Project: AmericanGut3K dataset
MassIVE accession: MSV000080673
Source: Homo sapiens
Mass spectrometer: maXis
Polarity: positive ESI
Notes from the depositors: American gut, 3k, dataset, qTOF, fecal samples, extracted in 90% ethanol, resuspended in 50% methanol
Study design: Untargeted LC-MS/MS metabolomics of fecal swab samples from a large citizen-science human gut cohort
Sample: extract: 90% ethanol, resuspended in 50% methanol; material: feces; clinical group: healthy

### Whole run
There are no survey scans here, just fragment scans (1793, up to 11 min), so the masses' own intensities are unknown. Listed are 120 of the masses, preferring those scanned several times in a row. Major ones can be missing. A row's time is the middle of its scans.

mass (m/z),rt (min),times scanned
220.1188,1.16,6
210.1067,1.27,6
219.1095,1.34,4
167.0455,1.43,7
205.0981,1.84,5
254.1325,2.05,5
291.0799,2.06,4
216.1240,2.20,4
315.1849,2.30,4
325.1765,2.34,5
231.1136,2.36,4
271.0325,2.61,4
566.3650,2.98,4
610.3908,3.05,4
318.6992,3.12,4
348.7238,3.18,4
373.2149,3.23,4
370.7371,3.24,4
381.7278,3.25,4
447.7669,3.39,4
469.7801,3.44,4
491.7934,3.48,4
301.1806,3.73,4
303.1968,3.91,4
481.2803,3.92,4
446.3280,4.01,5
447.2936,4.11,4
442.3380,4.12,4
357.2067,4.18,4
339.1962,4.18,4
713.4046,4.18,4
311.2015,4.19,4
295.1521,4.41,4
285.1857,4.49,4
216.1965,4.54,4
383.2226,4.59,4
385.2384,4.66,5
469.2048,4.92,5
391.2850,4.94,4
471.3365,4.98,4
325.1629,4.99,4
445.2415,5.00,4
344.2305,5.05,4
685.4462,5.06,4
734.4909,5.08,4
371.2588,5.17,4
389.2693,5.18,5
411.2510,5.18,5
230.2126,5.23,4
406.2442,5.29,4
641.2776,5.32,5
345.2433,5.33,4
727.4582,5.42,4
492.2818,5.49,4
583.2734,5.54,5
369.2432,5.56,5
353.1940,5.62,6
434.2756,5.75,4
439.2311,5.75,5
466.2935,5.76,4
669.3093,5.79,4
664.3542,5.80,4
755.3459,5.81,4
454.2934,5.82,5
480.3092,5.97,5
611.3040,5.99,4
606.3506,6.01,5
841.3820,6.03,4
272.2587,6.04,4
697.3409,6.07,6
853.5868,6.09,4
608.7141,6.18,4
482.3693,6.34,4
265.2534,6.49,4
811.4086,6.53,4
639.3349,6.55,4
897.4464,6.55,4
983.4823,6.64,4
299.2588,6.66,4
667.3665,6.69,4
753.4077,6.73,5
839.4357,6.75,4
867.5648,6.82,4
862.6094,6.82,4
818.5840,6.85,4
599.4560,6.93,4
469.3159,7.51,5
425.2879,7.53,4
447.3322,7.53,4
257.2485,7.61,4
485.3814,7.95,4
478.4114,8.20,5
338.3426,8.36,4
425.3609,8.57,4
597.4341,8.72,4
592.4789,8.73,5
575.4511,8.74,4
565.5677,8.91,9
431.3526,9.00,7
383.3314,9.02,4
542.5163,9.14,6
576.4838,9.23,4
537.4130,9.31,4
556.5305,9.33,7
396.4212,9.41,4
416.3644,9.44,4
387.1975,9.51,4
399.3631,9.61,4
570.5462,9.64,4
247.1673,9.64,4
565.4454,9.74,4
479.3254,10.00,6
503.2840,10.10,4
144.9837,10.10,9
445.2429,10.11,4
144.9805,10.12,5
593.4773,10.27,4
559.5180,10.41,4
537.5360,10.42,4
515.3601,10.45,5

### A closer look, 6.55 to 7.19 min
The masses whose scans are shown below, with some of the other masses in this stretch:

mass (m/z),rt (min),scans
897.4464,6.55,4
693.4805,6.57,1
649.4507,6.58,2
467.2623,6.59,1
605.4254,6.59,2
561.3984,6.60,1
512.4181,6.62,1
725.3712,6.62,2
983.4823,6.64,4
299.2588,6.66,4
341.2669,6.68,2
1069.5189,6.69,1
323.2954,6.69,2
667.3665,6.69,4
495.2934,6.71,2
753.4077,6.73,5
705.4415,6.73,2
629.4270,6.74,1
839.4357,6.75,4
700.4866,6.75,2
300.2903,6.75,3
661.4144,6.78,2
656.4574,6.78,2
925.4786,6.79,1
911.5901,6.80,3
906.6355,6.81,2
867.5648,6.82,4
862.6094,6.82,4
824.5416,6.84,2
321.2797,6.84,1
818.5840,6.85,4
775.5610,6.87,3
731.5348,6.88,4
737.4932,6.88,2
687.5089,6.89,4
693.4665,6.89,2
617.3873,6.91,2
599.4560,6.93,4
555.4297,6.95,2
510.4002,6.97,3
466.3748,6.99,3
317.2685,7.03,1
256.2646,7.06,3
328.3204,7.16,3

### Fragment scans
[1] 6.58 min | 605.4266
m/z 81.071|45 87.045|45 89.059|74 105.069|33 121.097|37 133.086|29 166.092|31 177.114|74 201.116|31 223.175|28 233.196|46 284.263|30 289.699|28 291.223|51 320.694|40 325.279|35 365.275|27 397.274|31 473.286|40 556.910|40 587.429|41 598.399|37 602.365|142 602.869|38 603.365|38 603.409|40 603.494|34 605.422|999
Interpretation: Best ion formula, uncertain: C30H62NaO10+. This scan alone may not settle the call.

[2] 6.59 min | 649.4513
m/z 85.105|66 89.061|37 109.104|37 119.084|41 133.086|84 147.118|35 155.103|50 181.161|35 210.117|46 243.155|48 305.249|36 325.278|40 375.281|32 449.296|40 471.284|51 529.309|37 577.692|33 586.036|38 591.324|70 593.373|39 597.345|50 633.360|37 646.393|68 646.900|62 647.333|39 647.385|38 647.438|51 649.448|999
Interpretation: Best ion formula, uncertain: C32H66NaO11+. This scan alone may not settle the call.

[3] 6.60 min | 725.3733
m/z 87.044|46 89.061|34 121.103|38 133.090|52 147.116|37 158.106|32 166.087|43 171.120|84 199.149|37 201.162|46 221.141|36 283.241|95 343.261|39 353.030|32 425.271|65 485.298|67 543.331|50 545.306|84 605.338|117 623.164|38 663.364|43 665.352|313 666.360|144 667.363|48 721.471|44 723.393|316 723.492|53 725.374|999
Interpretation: Best ion formula, uncertain: C35H58NaO14+. This scan alone may not settle the call.
Peaks: m/z 87.044 C4H7O2+; m/z 199.149 C15H19+; m/z 343.261 C21H36NaO2+; m/z 425.271 C25H38NaO4+; m/z 485.298 C22H45O11+; m/z 605.338 C33H49O10+; m/z 663.364 C32H55O14+ (C3H3Na lost); m/z 665.352 C33H54NaO12+ (C2H4O2 lost); m/z 725.374 precursor

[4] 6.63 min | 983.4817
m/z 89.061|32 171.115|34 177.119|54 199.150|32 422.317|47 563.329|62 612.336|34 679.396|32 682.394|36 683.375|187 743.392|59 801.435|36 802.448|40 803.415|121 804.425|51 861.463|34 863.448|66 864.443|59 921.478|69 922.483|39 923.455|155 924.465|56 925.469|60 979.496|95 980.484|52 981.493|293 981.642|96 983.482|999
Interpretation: Best ion formula, uncertain: C47H76NaO20+.

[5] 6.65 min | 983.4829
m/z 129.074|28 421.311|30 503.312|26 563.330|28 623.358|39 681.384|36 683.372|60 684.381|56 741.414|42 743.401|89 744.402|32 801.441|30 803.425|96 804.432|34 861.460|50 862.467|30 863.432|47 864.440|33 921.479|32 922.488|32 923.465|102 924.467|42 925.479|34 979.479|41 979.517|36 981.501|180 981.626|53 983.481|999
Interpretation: Best ion formula, uncertain: C47H76NaO20+.
Peaks: m/z 563.330 C24H51O14+; m/z 623.358 C35H52NaO8+; m/z 683.372 C28H59O18+; m/z 741.414 C31H65O19+; m/z 743.401 C39H60NaO12+; m/z 803.425 C41H64NaO14+; m/z 861.460 C44H70NaO15+; m/z 862.467 C44H71NaO15+•; m/z 922.488 C46H75NaO17+•; m/z 923.465 C45H72NaO18+ (C2H4O2 lost); m/z 983.481 precursor

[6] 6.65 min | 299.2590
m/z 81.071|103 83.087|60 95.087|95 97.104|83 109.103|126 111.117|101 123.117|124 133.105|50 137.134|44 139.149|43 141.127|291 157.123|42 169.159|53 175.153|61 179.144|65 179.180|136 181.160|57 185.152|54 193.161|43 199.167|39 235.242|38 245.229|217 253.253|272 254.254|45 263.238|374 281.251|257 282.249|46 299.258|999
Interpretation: Likely formula C18H34O3 ([M+H]+, ion C18H35O3+).
Peaks: m/z 81.071 C6H9+; m/z 109.103 C8H13+; m/z 111.117 C8H15+; m/z 123.117 C9H15+; m/z 137.134 C10H17+; m/z 139.149 C10H19+; m/z 157.123 C9H17O2+; m/z 169.159 C11H21O+; m/z 179.180 C13H23+; m/z 181.160 C12H21O+; m/z 235.242 C17H31+ (CH2O2 + H2O lost); m/z 245.229 C18H29+ (3 H2O lost); m/z 253.253 C17H33O+ (CH2O2 lost); m/z 263.238 C18H31O+ (2 H2O lost); m/z 299.258 precursor
Candidates for C18H34O3 [M+H]+, with the chance of each: 10-Oxooctadecanoic acid, CCCCCCCCC(=O)CCCCCCCCC(=O)O, p=26%; FA 18:1+1O, CCCCCCCCC1OC1CCCCCCCC(=O)O, p=5%; something else, p=69%

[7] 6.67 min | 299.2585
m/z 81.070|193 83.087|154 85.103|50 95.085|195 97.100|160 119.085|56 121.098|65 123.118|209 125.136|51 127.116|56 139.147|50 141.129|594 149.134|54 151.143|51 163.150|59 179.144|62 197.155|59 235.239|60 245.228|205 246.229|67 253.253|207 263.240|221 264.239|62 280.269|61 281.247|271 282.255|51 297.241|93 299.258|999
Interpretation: Likely formula C18H34O3 ([M+H]+, ion C18H35O3+).
Peaks: m/z 81.070 C6H9+; m/z 95.085 C7H11+; m/z 119.085 C9H11+; m/z 123.118 C9H15+; m/z 141.129 C9H17O+; m/z 149.134 C11H17+; m/z 163.150 C12H19+; m/z 197.155 C12H21O2+; m/z 245.228 C18H29+ (3 H2O lost); m/z 253.253 C17H33O+ (CH2O2 lost); m/z 281.247 C18H33O2+ (H2O lost); m/z 299.258 precursor
Candidates for C18H34O3 [M+H]+, with the chance of each: 10-Oxooctadecanoic acid, CCCCCCCCC(=O)CCCCCCCCC(=O)O, p=26%; FA 18:1+1O, CCCCCCCCC1OC1CCCCCCCC(=O)O, p=5%; something else, p=69%

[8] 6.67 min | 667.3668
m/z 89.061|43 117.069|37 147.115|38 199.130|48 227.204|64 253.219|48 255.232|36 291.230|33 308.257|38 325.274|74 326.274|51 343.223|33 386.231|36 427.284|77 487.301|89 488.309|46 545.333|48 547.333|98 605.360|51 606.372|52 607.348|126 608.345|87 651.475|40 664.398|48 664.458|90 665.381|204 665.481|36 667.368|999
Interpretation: Mass differences fit C2H4O2 to 607.348. By mass alone: 89.061 C4H9O2+. Possible markers: 89.061 (polyethylene glycol unit).

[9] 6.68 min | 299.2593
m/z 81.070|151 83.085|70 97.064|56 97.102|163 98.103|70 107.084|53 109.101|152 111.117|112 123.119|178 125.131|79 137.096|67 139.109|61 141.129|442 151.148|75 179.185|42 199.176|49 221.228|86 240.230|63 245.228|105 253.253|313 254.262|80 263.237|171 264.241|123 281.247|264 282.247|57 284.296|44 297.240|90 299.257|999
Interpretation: Likely formula C18H34O3 ([M+H]+, ion C18H35O3+).
Peaks: m/z 81.070 C6H9+; m/z 83.085 C6H11+; m/z 97.102 C7H13+; m/z 109.101 C8H13+; m/z 111.117 C8H15+; m/z 137.096 C9H13O+; m/z 151.148 C11H19+; m/z 221.228 C16H29+ (C2H6O3 lost); m/z 245.228 C18H29+ (3 H2O lost); m/z 253.253 C17H33O+ (CH2O2 lost); m/z 263.237 C18H31O+ (2 H2O lost); m/z 281.247 C18H33O2+ (H2O lost); m/z 299.257 precursor
Candidates for C18H34O3 [M+H]+, with the chance of each: 10-Oxooctadecanoic acid, CCCCCCCCC(=O)CCCCCCCCC(=O)O, p=25%; FA 18:1+1O, CCCCCCCCC1OC1CCCCCCCC(=O)O, p=5%; something else, p=70%

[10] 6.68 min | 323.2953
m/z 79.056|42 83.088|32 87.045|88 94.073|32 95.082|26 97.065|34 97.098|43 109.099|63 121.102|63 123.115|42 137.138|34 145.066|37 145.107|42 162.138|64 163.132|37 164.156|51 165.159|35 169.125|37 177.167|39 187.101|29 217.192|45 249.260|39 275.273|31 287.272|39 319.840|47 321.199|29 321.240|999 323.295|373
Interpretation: Composition C21H39O2+; not identified further. This scan alone may not settle the call. Some main peaks are unassigned, so the spectrum may be mixed.

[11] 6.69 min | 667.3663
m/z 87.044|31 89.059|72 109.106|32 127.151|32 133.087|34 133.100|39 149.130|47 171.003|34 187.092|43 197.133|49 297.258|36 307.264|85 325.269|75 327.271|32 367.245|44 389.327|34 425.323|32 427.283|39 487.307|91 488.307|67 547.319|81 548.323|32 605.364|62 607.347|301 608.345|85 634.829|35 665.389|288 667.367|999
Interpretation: Mass differences fit C2H4O2 to 607.347, C6H12O6 to 487.307. By mass alone: 133.087 C6H13O3+, 89.059 C4H9O2+, 87.044 C4H7O2+. Possible markers: 89.059 (polyethylene glycol unit).

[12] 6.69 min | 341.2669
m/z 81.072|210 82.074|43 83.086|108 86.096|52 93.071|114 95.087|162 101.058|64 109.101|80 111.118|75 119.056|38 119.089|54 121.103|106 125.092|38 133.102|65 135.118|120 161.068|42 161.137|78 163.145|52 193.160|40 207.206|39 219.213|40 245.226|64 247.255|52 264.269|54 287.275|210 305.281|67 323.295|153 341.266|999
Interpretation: By mass alone: 163.145 C7H19N2O2+, 135.118 C10H15+, 133.102 C10H13+, 111.118 C8H15+, 109.101 C8H13+, 93.071 C7H9+, 86.096 C5H12N+, 83.086 C6H11+. Possible markers: 86.096 (leucine or isoleucine immonium).

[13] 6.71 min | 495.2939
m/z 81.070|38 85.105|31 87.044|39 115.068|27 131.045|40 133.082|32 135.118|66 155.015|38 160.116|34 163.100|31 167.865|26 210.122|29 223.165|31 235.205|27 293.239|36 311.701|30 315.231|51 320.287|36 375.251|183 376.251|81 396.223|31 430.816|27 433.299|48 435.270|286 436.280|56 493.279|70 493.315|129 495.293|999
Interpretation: Best ion formula, uncertain: C25H44NaO8+. This scan alone may not settle the call.

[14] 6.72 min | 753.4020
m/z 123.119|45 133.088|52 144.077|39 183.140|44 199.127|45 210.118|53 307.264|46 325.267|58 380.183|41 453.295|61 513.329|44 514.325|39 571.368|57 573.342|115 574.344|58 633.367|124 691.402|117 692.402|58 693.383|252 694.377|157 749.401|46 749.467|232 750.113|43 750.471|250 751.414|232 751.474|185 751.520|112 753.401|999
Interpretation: Mass differences fit C2H4O2 to 693.383, C6H12O6 to 573.342. By mass alone: 144.077 C5H10N3O2+.

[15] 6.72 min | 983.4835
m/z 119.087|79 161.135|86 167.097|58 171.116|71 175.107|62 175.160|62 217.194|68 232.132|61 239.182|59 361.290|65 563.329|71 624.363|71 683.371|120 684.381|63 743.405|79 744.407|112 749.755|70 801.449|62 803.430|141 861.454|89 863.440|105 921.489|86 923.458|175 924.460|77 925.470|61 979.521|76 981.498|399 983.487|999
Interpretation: By mass alone: 119.087 C9H11+.

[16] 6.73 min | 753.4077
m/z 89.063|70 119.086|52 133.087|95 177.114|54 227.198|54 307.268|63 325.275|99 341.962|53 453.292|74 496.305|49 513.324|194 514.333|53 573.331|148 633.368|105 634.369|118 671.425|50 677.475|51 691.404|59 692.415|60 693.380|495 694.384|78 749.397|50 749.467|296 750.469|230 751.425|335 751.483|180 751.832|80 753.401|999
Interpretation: By mass alone: 133.087 C6H13O3+, 119.086 C9H11+. Possible markers: 133.087 (polyethylene glycol unit).

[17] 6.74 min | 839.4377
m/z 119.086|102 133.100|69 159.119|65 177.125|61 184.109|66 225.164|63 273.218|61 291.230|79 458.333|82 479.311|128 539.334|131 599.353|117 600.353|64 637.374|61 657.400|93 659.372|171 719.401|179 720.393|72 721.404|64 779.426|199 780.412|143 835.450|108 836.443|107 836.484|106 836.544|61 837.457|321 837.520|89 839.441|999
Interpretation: Best ion formula, uncertain: C41H68NaO16+. This scan alone may not settle the call.

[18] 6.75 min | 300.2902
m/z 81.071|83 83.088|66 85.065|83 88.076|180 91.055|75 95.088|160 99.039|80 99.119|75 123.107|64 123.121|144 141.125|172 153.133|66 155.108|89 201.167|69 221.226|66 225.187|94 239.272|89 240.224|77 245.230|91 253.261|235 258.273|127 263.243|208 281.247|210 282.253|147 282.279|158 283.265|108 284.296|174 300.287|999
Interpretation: Mass differences fit NH3 to 283.265. By mass alone: 91.055 C7H7+, 88.076 C4H10NO+, 81.071 C6H9+. Possible markers: 91.055 (benzyl or tropylium).

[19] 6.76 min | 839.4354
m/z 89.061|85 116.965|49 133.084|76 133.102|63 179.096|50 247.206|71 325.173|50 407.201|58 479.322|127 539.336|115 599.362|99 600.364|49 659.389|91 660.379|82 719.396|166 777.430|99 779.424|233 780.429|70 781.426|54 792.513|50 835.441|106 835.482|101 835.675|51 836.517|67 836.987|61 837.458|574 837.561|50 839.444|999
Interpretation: Best ion formula, uncertain: C41H68NaO16+. This scan alone may not settle the call.

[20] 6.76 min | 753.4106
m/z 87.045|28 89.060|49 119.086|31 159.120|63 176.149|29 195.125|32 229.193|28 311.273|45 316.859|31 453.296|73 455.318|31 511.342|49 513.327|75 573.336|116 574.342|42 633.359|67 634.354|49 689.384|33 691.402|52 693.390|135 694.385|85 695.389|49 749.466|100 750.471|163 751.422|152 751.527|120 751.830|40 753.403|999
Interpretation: Mass differences fit C2H4O2 to 693.390. By mass alone: 119.086 C9H11+, 89.060 C4H9O2+, 87.045 C4H7O2+. Possible markers: 89.060 (polyethylene glycol unit).

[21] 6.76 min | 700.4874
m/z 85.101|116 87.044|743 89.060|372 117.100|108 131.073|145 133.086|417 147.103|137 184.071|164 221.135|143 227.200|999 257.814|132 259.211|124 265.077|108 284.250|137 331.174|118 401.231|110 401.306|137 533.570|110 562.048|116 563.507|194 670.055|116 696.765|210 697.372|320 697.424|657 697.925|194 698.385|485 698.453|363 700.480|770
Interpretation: By mass alone: 147.103 C7H15O3+, 89.060 C4H9O2+, 87.044 C4H7O2+, 85.101 C6H13+. Possible markers: 89.060 (polyethylene glycol unit).

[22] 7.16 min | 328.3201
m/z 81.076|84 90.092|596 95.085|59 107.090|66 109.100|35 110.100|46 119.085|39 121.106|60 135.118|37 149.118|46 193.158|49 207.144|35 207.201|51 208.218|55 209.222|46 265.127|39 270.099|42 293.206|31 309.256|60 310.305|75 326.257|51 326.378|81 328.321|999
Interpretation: Composition C20H42NO2+; not identified further.
Peaks: m/z 90.092 C4H12NO+; m/z 95.085 C7H11+; m/z 135.118 C10H15+; m/z 328.321 precursor
Candidates for C20H41NO2 [M+H]+, with the chance of each: N-(3-hydroxybutyl)hexadecanamide, CCCCCCCCCCCCCCCC(=O)NCCC(C)O, p=11%; something else, p=89%

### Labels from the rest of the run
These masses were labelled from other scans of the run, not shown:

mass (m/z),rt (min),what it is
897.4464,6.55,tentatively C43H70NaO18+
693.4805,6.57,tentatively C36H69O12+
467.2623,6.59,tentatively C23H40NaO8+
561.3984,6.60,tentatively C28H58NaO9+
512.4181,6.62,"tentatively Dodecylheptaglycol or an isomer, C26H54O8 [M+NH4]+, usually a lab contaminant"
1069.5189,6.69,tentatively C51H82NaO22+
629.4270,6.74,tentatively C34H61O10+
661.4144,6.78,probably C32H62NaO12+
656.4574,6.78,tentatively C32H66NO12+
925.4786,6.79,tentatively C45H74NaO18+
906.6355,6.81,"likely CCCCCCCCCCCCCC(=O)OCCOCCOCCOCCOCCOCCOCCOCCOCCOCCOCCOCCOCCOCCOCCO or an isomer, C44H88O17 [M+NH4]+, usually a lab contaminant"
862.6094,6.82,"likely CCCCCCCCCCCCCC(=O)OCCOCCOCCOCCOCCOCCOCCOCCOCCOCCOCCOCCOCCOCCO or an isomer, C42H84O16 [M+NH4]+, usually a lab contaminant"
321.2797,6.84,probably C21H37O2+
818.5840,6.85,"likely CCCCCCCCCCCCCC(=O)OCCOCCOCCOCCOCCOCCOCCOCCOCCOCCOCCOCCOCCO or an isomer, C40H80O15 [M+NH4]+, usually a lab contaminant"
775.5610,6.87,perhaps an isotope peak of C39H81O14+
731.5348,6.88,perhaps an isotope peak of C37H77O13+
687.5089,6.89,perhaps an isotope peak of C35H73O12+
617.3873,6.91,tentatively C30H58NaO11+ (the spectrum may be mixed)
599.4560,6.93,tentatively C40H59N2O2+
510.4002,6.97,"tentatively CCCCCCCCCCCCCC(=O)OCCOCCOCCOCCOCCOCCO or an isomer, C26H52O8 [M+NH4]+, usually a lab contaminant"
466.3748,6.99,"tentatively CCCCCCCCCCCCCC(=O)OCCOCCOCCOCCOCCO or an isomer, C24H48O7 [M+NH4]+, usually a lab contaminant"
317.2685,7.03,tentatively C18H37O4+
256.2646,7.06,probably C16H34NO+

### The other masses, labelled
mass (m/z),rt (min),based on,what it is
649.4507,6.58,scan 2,tentatively C32H66NaO11+
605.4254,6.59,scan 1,tentatively C30H62NaO10+
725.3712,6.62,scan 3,tentatively C35H58NaO14+
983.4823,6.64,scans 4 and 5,tentatively C47H76NaO20+
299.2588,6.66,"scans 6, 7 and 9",probably C18H34O3 [M+H]+
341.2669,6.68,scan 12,unknown
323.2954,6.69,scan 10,probably C21H39O2+ (the spectrum may be mixed)
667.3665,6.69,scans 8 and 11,unknown
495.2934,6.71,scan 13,tentatively C25H44NaO8+
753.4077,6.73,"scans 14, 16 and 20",unknown
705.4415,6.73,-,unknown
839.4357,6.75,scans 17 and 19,tentatively C41H68NaO16+
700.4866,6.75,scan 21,unknown
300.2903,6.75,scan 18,unknown
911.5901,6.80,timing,"probably [M+Na]+ of the molecule that gives 906.6355 (C44H88O17), usually a lab contaminant"
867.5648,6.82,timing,"probably [M+Na]+ of the molecule that gives 862.6094 (C42H84O16), usually a lab contaminant"
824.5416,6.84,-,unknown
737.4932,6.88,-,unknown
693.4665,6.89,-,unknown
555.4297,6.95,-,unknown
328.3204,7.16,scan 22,C20H42NO2+

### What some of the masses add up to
- At 6.81 min, 2 masses probably come from one molecule, likely CCCCCCCCCCCCCC(=O)OCCOCCOCCOCCOCCOCCOCCOCCOCCOCCOCCOCCOCCOCCOCCO or an isomer (C44H88O17), usually a lab contaminant: 906.6355 [M+NH4]+ and 911.5901 [M+Na]+.
- At 6.82 min, 2 masses probably come from one molecule, likely CCCCCCCCCCCCCC(=O)OCCOCCOCCOCCOCCOCCOCCOCCOCCOCCOCCOCCOCCOCCO or an isomer (C42H84O16), usually a lab contaminant: 862.6094 [M+NH4]+ and 867.5648 [M+Na]+.